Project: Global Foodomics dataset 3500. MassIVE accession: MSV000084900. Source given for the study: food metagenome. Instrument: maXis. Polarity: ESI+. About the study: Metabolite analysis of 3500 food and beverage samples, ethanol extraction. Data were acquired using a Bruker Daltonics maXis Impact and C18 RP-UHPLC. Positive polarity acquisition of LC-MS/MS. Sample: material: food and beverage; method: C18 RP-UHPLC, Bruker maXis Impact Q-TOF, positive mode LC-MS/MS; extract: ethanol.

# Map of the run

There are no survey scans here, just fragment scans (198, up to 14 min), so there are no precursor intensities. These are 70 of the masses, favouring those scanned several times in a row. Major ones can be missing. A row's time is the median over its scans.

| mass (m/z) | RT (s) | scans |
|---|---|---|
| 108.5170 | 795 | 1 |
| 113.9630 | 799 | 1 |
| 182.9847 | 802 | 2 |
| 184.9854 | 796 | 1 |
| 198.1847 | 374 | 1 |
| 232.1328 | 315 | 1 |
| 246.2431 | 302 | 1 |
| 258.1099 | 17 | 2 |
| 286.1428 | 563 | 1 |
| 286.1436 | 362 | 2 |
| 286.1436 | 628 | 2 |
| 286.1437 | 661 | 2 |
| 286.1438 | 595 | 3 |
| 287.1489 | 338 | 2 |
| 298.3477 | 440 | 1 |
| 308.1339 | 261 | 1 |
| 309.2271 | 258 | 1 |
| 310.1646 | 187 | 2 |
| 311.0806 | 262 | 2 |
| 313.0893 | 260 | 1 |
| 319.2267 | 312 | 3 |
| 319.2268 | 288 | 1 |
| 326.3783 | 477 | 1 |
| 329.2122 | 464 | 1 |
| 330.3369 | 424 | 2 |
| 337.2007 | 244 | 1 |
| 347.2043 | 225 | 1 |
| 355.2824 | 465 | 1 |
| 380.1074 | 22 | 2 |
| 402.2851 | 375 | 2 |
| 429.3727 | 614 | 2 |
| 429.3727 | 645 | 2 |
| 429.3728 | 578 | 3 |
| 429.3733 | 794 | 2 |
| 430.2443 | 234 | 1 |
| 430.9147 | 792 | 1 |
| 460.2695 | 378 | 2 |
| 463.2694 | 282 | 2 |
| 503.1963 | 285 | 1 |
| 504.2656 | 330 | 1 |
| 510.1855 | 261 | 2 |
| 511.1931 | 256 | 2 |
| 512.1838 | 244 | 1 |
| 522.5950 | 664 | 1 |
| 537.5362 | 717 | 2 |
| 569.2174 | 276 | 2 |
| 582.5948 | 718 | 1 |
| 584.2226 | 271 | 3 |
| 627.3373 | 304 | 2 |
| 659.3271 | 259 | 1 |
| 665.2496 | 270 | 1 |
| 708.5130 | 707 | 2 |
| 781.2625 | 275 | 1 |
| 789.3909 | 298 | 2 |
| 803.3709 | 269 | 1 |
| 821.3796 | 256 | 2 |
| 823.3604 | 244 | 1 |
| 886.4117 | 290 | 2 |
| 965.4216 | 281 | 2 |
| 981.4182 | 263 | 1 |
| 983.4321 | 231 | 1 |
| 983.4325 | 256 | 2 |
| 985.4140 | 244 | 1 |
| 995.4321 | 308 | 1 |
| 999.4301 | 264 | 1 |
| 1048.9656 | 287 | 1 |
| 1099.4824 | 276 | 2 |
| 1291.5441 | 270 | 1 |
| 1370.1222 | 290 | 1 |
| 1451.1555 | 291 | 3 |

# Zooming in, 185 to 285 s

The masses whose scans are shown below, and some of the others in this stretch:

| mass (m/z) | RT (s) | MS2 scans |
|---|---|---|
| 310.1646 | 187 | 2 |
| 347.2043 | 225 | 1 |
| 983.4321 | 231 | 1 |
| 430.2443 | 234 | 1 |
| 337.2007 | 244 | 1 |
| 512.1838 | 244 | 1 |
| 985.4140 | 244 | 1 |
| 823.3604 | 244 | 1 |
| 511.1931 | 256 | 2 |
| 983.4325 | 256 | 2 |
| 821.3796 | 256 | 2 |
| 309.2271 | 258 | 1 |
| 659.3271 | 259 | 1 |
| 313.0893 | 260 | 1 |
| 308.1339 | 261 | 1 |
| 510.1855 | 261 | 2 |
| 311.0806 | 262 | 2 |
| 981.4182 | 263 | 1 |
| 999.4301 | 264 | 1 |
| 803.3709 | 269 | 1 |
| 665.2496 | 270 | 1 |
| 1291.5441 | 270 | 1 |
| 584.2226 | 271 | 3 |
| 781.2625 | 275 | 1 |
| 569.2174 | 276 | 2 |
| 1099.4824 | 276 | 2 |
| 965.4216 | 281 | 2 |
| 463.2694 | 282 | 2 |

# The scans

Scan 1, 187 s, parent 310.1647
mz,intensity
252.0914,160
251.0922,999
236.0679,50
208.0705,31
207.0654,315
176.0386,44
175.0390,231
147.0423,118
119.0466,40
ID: Tentative composition C16H24NO5+. Another ion of the same compound would help confirm this.

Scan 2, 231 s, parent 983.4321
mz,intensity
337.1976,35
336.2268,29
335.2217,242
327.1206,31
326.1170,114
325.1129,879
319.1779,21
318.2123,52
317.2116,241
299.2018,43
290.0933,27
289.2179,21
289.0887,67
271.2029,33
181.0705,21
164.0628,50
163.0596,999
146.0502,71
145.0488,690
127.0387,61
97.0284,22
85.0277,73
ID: Assigned product ions: 335.2217 C20H31O4+, 325.1129 C12H21O10+, 97.0284 C5H5O2+, 85.0277 C4H5O2+. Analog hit: Rebaudioside e | C=C1CC23CCC4C(C)(C(=O)OC5OC(CO)C(O)C(O)C5OC5OC(CO)C(O)C(O)C5O)CCCC4(C)C2CCC1(OC1OC(CO)C(O)C(O)C1OC1OC(CO)C(O)C(O)C1O)C3 | [M+H]+ | delta +15.9949 | +O. Likely C44H70O24, observed as [M+H]+. Probably an extra oxygen (hydroxylated or oxidized form); the site is not known. The formula is firmer than the structure.

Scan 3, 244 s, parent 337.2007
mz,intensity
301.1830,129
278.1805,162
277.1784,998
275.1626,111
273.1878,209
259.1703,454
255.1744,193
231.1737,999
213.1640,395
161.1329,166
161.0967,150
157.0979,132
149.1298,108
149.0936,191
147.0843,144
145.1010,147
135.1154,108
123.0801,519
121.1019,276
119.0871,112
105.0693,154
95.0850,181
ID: Precursor loses C2H4O2 to 277.1784. Fragments: 277.1784 C17H25O3+, 231.1737 C16H23O+. Ion C19H29O5+, likely [M+H]+ of C19H28O5; structure open. (p = 0.80)

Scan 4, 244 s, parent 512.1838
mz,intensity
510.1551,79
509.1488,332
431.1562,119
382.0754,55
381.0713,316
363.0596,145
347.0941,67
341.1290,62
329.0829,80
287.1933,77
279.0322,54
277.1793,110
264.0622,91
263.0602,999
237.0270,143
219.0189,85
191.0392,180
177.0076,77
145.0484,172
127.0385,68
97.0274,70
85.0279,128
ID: Fragments with one fitting formula: 85.0279 C4H5O2+.

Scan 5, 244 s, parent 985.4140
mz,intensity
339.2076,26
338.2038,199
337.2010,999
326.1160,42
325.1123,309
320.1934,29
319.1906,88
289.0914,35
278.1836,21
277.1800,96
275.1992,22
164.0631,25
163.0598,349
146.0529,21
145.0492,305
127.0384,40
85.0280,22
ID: Unknown.

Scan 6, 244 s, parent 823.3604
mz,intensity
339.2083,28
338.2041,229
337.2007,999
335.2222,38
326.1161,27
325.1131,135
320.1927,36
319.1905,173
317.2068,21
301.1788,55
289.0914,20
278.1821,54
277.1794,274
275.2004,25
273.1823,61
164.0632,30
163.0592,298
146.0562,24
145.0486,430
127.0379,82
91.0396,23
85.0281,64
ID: Fragments: 337.2007 C19H29O5+, 277.1794 C17H25O3+, 85.0281 C4H5O2+. Tentative composition C37H59O20+. (p = 0.88)

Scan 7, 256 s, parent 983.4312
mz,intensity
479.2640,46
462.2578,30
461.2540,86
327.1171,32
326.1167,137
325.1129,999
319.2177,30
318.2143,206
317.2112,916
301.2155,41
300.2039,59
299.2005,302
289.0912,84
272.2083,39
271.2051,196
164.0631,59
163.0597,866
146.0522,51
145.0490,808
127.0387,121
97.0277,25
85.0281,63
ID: Fragment formulas: 479.2640 C26H39O8+, 325.1129 C12H21O10+, 299.2005 C20H27O2+, 289.0912 C12H17O8+, 271.2051 C19H27O+, 85.0281 C4H5O2+. Ion formula C44H71O24+; adduct and structure open. (p = 0.91) Likely class: Prenol lipids.

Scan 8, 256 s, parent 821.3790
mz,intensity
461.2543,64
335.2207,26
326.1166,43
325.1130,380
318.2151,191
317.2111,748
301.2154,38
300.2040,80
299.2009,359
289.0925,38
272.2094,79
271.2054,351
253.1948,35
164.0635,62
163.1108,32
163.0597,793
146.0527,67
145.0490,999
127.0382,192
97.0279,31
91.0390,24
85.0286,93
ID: Peaks explained: 325.1130 C12H21O10+, 317.2111 C20H29O3+. Ion C38H61O19+, likely [M+H]+ of C38H60O19; structure open. (p = 0.95)

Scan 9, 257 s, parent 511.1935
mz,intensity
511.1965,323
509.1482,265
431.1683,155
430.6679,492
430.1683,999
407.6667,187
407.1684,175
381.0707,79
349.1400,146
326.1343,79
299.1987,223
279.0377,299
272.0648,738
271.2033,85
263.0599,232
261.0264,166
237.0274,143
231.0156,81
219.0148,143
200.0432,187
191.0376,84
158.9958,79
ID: Precursor loses C6H10O5 to 349.1400.

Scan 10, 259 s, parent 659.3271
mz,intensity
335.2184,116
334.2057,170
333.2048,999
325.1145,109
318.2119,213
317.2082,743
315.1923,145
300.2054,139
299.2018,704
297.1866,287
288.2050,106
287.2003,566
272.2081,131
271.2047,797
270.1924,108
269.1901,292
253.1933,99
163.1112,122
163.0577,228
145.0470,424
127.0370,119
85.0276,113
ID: Precursor loses C12H20O10 to 335.2184. Fragments with one fitting formula: 163.1112 C11H15O+, 85.0276 C4H5O2+.

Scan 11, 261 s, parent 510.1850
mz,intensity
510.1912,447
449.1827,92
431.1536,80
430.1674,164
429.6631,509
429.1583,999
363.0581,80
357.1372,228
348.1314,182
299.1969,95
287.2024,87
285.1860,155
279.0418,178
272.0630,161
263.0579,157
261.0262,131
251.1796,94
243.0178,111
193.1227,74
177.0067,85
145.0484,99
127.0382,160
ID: Precursor loses C6H10O5 to 348.1314.

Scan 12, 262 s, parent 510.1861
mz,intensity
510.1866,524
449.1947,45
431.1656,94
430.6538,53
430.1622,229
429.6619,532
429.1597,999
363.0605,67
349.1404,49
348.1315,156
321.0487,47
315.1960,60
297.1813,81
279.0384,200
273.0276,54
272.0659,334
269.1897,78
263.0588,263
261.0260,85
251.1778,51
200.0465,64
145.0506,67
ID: Precursor loses C6H10O5 to 348.1315.

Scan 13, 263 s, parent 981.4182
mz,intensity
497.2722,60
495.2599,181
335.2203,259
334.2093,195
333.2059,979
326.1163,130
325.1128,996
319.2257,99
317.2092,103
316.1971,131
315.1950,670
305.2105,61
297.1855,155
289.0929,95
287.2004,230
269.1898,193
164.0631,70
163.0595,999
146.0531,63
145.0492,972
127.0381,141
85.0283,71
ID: Peaks explained: 333.2059 C20H29O4+, 325.1128 C12H21O10+. Ion formula C44H69O24+; adduct and structure open. (p = 0.98) Likely class: Prenol lipids.

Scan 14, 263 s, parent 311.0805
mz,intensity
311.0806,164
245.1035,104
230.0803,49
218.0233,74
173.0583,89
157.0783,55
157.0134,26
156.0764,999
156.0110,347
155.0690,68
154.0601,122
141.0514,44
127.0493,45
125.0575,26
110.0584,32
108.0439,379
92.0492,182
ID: Fragments: 156.0764 C6H10N3O2+, 156.0110 C6H6NO2S+, 108.0439 C6H6NO+, 92.0492 C6H6N+. [M+H]+ of C12H14N4O4S, probably Sulfadimethoxine, COc1cc(NS(=O)(=O)c2ccc(N)cc2)nc(OC)n1. (p = 0.79). Likely class: Benzene and substituted derivatives.
Possible structures for C12H14N4O4S [M+H]+ (probability): 0.79 Sulfadimethoxine, COc1cc(NS(=O)(=O)c2ccc(N)cc2)nc(OC)n1; 0.09 sulphamoprine, COc1cc(OC)nc(NS(=O)(=O)c2ccc(N)cc2)n1; 0.05 Sulfadoxine, COc1ncnc(NS(=O)(=O)c2ccc(N)cc2)c1OC; 0.07 none of these

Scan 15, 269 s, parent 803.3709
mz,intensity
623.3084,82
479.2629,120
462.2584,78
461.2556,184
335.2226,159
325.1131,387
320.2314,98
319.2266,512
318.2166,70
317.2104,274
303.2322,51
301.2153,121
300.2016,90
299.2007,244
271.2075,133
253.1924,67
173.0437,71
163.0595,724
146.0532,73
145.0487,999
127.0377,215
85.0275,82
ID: Precursor loses C12H20O10 to 479.2629. Peaks explained: 479.2629 C26H39O8+, 319.2266 C20H31O3+, 317.2104 C20H29O3+, 301.2153 C20H29O2+. Ion C38H59O18+, likely [M+H]+ of C38H58O18; structure open. (p = 0.84). Likely class: Prenol lipids.
Possible structures for C38H58O18 [M+H]+ (probability): 0.17 C=C1CC23CCC4C(C)(C(=O)O)CCCC45CC(CC1(OC1OC(CO)C(O)C(OC4OC(CO)C(O)C(O)C4O)C1OC1OC(CO)C(O)C(O)C1O)C2)C35; 0.08 C=C1CC23CCC4C(C)(C(=O)OC5OC(CO)C(=O)C(O)C5O)CCCC4(C)C2CCC1(OC1OC(CO)C(O)C(O)C1OC1OC(CO)C(O)C(O)C1O)C3 (in silico); 0.03 C=C1CC23CCC4C(C)(C(=O)O)CCCC4(C)C2CCC1(OC1OC(CO)C(O)C(OC2OC(CO)C(O)C(=O)C2O)C1OC1OC(CO)C(O)C(O)C1O)C3 (in silico); 0.72 none of these

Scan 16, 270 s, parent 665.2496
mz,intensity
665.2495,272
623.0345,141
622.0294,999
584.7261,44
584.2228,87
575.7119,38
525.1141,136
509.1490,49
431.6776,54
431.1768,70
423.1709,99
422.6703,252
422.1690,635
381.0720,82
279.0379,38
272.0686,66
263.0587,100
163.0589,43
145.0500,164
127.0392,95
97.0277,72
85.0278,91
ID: Fragments with one fitting formula: 97.0277 C5H5O2+, 85.0278 C4H5O2+.

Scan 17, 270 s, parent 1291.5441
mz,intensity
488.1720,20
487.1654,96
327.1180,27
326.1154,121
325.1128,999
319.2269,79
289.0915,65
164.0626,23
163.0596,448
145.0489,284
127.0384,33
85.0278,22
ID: Ion C70H79N6O18+, likely [2M+H]+ of C35H39N3O9; structure open. Another ion of the same compound would help confirm this. (p = 0.77)

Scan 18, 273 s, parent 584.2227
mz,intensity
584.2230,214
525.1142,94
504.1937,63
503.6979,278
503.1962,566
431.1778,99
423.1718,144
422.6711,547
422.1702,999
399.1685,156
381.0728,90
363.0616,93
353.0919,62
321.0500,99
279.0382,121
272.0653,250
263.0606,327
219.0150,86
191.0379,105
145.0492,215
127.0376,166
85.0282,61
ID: Fragments with one fitting formula: 85.0282 C4H5O2+.

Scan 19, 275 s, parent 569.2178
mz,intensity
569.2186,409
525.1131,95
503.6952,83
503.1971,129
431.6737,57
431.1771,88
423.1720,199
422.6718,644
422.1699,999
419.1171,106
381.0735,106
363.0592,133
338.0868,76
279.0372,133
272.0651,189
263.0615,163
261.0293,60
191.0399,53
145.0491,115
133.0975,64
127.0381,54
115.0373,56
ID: Unknown.

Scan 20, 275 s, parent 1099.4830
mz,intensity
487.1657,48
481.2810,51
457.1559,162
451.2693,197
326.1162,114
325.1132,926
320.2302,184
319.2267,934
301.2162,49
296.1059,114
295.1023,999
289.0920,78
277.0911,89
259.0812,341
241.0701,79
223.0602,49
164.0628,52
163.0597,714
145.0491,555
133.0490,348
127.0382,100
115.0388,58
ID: Assigned ions: 319.2267 C20H31O3+, 295.1023 C11H19O9+, 259.0812 C11H15O7+, 133.0490 C5H9O4+. Tentatively C=C1CC23CCC4C(C)(C(=O)OC5OC(CO)C(O)C(O)C5OC5OCC(O)C(O)C5O)CCCC4(C)C2CCC1(OC1OC(CO)C(O)C(OC2OC(CO)C(O)C(O)C2O)C1OC1OC(CO)C(O)C(O)C1O)C3 or a related isomer (C49H78O27, [M+H]+). (p = 0.52) Likely class: Prenol lipids.

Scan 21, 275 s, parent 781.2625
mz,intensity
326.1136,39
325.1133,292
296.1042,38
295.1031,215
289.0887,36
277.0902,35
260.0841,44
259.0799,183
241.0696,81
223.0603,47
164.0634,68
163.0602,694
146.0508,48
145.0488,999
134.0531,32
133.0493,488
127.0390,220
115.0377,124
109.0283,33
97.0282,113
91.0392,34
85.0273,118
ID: Fragments: 259.0799 C11H15O7+, 241.0696 C11H13O6+, 133.0493 C5H9O4+, 115.0377 C5H7O3+, 97.0282 C5H5O2+, 85.0273 C4H5O2+. Tentative composition C29H49O24+. (p = 0.89) Likely class: Organooxygen compounds.

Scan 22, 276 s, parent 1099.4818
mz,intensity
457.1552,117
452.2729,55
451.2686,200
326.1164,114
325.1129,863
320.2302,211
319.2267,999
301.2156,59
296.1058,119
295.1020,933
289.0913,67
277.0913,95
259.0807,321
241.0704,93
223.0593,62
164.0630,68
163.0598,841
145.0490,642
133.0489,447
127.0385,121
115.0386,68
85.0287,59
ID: Peaks explained: 451.2686 C25H39O7+, 325.1129 C12H21O10+, 319.2267 C20H31O3+, 295.1020 C11H19O9+, 259.0807 C11H15O7+, 133.0489 C5H9O4+. Tentatively C=C1CC23CCC4C(C)(C(=O)OC5OC(CO)C(O)C(O)C5OC5OCC(O)C(O)C5O)CCCC4(C)C2CCC1(OC1OC(CO)C(O)C(OC2OC(CO)C(O)C(O)C2O)C1OC1OC(CO)C(O)C(O)C1O)C3 or a related isomer (C49H78O27, [M+H]+). (p = 0.52) Likely class: Prenol lipids.

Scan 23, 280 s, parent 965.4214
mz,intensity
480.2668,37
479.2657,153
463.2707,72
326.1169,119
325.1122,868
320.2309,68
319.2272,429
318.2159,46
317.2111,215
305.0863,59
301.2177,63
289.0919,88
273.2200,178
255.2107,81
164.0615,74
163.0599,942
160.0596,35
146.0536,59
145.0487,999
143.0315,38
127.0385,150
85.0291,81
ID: Assigned product ions: 325.1122 C12H21O10+, 317.2111 C20H29O3+. Ion formula C44H69O23+; adduct and structure open. (p = 0.98) Likely class: Prenol lipids.

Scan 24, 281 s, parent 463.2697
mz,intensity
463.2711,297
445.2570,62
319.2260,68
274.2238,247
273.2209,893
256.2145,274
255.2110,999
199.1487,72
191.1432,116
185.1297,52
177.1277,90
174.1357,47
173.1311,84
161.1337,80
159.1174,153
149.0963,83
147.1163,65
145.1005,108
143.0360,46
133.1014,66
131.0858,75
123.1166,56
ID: Assigned ions: 273.2209 C19H29O+, 191.1432 C13H19O+, 177.1277 C12H17O+, 145.1005 C11H13+. Ion formula C26H39O7+; adduct and structure open.

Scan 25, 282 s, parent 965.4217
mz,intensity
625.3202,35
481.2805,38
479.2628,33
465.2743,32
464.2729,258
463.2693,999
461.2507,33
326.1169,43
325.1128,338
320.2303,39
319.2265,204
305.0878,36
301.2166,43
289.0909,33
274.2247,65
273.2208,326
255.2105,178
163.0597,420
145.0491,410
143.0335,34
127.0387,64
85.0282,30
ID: Fragments: 325.1128 C12H21O10+, 319.2265 C20H31O3+, 273.2208 C19H29O+. Ion C44H69O23+, likely [M+H]+ of C44H68O23; structure open. (p = 0.83)

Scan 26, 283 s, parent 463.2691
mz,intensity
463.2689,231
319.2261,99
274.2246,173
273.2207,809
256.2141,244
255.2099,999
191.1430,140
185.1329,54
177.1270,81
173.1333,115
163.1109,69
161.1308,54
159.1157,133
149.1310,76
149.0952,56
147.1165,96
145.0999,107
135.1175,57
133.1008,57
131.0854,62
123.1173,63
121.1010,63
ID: Peaks explained: 273.2207 C19H29O+, 255.2099 C19H27+. Ion formula C26H39O7+; adduct and structure open. (p = 0.92) Likely class: Prenol lipids.

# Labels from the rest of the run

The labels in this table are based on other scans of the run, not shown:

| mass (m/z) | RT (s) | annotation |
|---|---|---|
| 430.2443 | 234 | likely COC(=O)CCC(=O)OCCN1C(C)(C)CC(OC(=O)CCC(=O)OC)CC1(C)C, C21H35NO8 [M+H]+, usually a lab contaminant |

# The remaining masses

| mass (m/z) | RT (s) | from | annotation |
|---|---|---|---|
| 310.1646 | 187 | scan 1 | tentatively C16H24NO5+ |
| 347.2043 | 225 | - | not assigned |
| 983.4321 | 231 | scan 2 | probably C44H70O24 [M+H]+ |
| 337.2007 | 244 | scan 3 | probably C19H28O5 [M+H]+ |
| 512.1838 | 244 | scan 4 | not assigned |
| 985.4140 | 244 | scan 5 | not assigned |
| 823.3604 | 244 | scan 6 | tentatively C37H59O20+ |
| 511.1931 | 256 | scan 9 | not assigned |
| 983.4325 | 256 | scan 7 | C44H71O24+ |
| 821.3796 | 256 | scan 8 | probably C38H60O19 [M+H]+ |
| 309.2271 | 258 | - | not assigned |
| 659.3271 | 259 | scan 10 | not assigned |
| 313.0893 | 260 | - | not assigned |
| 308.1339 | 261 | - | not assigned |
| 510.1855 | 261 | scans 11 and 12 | not assigned |
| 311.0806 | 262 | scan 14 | likely Sulfadimethoxine, C12H14N4O4S [M+H]+, often an added standard |
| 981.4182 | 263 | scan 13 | C44H69O24+ |
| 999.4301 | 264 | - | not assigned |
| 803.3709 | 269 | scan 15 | probably C38H58O18 [M+H]+ |
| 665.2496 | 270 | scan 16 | not assigned |
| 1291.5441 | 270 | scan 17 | probably C35H39N3O9 [2M+H]+ |
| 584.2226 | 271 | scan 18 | not assigned |
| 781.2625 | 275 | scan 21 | tentatively C29H49O24+ |
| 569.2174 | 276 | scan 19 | not assigned |
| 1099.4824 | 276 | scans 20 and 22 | tentatively C=C1CC23CCC4C(C)(C(=O)OC5OC(CO)C(O)C(O)C5OC5OCC(O)C(O)C5O)CCCC4(C)C2CCC1(OC1OC(CO)C(O)C(OC2OC(CO)C(O)C(O)C2O)C1OC1OC(CO)C(O)C(O)C1O)C3 or an isomer, C49H78O27 [M+H]+ |
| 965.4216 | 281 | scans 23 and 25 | probably C44H68O23 [M+H]+ |
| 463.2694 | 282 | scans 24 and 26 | probably C26H39O7+ |